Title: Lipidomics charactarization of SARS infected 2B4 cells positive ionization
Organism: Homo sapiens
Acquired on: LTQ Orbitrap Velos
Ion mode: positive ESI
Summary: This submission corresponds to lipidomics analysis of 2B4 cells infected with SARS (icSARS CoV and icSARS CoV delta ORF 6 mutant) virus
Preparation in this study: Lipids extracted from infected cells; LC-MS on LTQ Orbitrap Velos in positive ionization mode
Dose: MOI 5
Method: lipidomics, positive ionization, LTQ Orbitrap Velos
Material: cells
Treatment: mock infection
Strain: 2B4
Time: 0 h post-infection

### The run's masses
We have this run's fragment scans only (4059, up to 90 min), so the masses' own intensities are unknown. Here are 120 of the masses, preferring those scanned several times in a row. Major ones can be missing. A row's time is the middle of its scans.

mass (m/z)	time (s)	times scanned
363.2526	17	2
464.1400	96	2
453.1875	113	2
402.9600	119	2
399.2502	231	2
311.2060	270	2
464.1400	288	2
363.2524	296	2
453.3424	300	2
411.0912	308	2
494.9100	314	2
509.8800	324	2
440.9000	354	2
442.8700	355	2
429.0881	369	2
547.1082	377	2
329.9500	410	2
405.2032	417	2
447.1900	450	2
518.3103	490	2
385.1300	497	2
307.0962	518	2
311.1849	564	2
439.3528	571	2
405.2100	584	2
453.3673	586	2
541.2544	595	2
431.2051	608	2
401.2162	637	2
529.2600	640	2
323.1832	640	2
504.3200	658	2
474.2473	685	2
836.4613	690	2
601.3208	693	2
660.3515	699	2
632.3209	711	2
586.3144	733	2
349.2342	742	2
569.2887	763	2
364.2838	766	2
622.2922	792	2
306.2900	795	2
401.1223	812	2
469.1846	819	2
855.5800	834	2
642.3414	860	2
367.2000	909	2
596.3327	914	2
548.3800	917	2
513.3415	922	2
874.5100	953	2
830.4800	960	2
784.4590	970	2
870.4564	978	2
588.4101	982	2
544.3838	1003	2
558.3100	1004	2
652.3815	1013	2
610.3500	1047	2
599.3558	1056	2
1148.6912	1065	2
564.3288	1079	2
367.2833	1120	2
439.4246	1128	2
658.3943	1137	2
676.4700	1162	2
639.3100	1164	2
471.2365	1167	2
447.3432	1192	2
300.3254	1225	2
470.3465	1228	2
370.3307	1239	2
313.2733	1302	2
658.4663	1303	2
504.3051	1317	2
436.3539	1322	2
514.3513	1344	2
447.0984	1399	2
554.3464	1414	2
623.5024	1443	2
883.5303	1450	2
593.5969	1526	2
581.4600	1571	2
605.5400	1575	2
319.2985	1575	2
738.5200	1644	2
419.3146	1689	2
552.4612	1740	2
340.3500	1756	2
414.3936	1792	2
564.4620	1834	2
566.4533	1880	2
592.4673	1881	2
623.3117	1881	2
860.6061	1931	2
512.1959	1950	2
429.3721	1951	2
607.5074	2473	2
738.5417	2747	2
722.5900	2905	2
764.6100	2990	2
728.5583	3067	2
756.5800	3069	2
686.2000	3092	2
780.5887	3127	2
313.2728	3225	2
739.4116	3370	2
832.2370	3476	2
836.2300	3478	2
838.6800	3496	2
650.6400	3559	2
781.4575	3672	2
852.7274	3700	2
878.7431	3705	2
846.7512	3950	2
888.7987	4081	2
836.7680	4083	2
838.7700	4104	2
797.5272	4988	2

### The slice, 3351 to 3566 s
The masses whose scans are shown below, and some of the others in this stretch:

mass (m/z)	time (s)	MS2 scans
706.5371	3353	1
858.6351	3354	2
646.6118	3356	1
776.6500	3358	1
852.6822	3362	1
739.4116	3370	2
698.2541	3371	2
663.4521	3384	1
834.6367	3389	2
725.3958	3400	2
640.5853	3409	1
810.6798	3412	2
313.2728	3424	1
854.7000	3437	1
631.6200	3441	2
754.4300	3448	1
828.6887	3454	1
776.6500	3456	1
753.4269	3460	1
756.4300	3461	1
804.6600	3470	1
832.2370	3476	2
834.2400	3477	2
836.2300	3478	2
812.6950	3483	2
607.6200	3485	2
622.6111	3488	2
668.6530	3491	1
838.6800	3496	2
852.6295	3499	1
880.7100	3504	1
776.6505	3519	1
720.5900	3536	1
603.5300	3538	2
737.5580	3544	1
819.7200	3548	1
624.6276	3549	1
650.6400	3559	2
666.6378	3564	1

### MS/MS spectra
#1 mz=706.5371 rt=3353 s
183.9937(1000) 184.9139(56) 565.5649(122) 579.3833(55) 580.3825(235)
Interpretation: Tentative composition C38H77NO8P+.

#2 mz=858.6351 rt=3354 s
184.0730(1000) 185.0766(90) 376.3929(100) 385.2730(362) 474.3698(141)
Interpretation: Composition C51H89NO7P+; not identified further.
Fragment ions:
  184.0730 C5H15NO4P+
  376.3929 C26H50N+
  385.2730 C25H37O3+
  474.3698 C26H53NO4P+

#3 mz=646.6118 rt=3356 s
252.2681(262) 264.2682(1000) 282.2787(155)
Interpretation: Lipid: Cer 18:1;O2/24:2 (C42H79NO3, [M+H]+).
Fragment ions:
  252.2681 C17H34N+
  264.2682 C18H34N+
  282.2787 C18H36NO+

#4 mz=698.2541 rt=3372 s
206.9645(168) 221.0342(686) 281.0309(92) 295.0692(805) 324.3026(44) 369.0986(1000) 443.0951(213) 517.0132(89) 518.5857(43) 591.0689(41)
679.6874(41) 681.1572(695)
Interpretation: Likely siloxane background ion. A better scan would help confirm this.

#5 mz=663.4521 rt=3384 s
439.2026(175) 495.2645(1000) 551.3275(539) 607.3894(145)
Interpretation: Likely Tris(2,4-di-tert-butylphenyl)phosphate, CC(C)(C)c1ccc(OP(=O)(Oc2ccc(C(C)(C)C)cc2C(C)(C)C)Oc2ccc(C(C)(C)C)cc2C(C)(C)C)c(C(C)(C)C)c1 or a close isomer (C42H63O4P, [M+H]+). Class: Organic phosphoric acids and derivatives.
Fragment ions:
  439.2026 C26H32O4P+
  495.2645 C30H40O4P+
  551.3275 C34H48O4P+
  607.3894 C38H56O4P+ loss of C4H8
Chance of each structure for C42H63O4P [M+H]+:
  Tris(2,4-di-tert-butylphenyl)phosphate, CC(C)(C)c1ccc(OP(=O)(Oc2ccc(C(C)(C)C)cc2C(C)(C)C)Oc2ccc(C(C)(C)C)cc2C(C)(C)C)c(C(C)(C)C)c1 0.40
  tris(3,5-ditert-butylphenyl) phosphate, CC(C)(C)c1cc(OP(=O)(Oc2cc(C(C)(C)C)cc(C(C)(C)C)c2)Oc2cc(C(C)(C)C)cc(C(C)(C)C)c2)cc(C(C)(C)C)c1 0.04
  not listed 0.56

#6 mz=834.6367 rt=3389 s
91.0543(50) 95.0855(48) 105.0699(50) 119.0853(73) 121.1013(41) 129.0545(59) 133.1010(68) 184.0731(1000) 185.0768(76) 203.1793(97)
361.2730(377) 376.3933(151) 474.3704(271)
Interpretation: Composition C49H89NO7P+; not identified further.
Fragment ions:
  91.0543 C7H7+
  95.0855 C7H11+
  105.0699 C8H9+
  119.0853 C9H11+
  121.1013 C9H13+
  129.0545 C6H9O3+
  133.1010 C10H13+
  184.0731 C5H15NO4P+
  203.1793 C15H23+
  361.2730 C23H37O3+
  376.3933 C26H50N+
  474.3704 C26H53NO4P+

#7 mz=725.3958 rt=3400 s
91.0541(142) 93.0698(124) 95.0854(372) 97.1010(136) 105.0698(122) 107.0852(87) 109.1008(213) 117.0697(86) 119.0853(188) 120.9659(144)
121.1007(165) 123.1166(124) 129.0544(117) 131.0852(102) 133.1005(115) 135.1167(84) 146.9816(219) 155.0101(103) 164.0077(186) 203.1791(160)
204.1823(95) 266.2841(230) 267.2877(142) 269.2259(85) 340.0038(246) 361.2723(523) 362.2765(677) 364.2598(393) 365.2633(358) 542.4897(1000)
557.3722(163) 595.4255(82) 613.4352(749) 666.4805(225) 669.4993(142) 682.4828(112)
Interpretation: Fragments with one fitting formula: 135.1167 C10H15+, 133.1005 C10H13+, 131.0852 C10H11+, 129.0544 C6H9O3+, 123.1166 C9H15+, 121.1007 C9H13+, 119.0853 C9H11+, 117.0697 C9H9+, 109.1008 C8H13+, 107.0852 C8H11+, 105.0698 C8H9+, 97.1010 C7H13+, 95.0854 C7H11+, 93.0698 C7H9+, 91.0541 C7H7+.

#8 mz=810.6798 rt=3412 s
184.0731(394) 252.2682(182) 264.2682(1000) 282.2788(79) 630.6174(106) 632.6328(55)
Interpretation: [M+H]+ of HexCer 18:1;O2/24:1, C48H91NO8 (rule-based lipid annotation). Double-bond positions are not determined.
Fragment ions:
  252.2682 C17H34N+
  264.2682 C18H34N+
  282.2788 C18H36NO+
  630.6174 C42H80NO2+
  632.6328 C42H82NO2+

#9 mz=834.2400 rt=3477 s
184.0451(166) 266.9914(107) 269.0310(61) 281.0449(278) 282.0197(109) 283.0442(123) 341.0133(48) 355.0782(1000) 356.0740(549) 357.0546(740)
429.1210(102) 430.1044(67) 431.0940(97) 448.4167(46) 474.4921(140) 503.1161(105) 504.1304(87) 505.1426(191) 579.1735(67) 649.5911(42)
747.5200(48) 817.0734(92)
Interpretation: Likely siloxane background ion. A better scan would help confirm this.

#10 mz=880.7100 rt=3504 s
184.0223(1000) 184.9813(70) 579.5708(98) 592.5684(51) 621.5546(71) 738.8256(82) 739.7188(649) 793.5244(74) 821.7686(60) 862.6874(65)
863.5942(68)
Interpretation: Tentative composition C52H99NO7P+. A better scan would help confirm this.

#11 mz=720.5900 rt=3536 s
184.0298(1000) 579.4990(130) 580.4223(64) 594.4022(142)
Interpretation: Ranked ion formulas (unconfirmed): C47H78NO4+, score 0.31.

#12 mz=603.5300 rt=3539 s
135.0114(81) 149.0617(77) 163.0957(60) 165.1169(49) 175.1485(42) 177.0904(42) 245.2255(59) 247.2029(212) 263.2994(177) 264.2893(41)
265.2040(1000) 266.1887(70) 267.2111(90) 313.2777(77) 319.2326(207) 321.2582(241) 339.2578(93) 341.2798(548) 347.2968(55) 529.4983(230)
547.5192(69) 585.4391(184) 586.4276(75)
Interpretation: Composition C39H71O4+; not identified further. A better scan would help confirm this. Much of the strong signal is not assigned to this ion.

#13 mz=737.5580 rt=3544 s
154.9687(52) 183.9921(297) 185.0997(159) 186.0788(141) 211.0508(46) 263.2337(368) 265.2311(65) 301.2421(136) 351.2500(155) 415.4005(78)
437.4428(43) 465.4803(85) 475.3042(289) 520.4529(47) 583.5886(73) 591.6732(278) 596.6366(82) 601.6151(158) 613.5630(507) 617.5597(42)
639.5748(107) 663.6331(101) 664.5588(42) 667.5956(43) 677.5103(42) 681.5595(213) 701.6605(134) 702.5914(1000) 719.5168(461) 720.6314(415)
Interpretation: Tentative composition C42H78N2O6P+. A better scan would help confirm this.

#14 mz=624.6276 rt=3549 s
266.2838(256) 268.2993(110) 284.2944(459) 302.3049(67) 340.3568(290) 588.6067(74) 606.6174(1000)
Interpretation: C40H81NO3, seen as [M+H]+: Cer 40:0;O2.
Fragment ions:
  266.2838 C18H36N+
  268.2993 C18H38N+
  284.2944 C18H38NO+
  302.3049 C18H40NO2+
  340.3568 C22H46NO+
  588.6067 C40H78NO+ loss of 2 H2O
  606.6174 C40H80NO2+ loss of H2O

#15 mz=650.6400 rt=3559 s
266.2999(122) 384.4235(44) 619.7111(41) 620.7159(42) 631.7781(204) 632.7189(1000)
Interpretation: Likely inorganic or metal-containing ion.

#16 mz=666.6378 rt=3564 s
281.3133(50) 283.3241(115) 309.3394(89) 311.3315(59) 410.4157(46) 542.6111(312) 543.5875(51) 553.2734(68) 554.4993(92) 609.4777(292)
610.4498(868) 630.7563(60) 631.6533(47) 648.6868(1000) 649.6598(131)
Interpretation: Tentative composition C42H84NO4+. Much of the strong signal is not assigned to this ion.

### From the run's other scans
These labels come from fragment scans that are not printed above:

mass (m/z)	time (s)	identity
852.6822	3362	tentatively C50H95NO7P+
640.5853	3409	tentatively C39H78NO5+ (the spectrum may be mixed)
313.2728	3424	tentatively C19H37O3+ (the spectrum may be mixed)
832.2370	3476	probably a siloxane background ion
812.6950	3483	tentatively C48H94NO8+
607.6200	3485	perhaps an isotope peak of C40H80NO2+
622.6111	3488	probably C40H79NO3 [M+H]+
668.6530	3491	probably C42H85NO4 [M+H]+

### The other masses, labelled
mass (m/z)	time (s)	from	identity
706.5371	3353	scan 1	tentatively C38H77NO8P+
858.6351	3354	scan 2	C51H89NO7P+
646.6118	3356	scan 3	Cer 18:1;O2/24:2, C42H79NO3 [M+H]+
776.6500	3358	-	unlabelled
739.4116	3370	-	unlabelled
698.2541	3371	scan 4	probably a siloxane background ion
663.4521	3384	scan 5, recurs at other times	likely Tris(2,4-di-tert-butylphenyl)phosphate or an isomer, C42H63O4P [M+H]+, usually a lab contaminant (perhaps background, or a peak's tail)
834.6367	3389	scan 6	C49H89NO7P+
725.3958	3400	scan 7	unlabelled
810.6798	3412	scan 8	HexCer 18:1;O2/24:1, C48H91NO8 [M+H]+
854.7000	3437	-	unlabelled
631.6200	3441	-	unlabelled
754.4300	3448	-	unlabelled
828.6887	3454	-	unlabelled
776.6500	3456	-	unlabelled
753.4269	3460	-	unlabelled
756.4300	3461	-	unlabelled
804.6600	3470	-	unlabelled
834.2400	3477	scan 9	probably a siloxane background ion
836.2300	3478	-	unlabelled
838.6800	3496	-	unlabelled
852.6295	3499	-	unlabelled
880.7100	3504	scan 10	tentatively C52H99NO7P+
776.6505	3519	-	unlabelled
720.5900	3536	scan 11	unlabelled
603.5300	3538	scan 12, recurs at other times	probably C39H71O4+ (the spectrum may be mixed) (perhaps background, or a peak's tail)
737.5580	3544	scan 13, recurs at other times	tentatively C42H78N2O6P+ (perhaps background, or a peak's tail)
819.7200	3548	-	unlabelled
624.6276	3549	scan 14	putatively Cer 40:0;O2, C40H81NO3 [M+H]+
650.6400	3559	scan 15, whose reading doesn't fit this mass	unlabelled
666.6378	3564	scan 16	tentatively C42H84NO4+ (the spectrum may be mixed)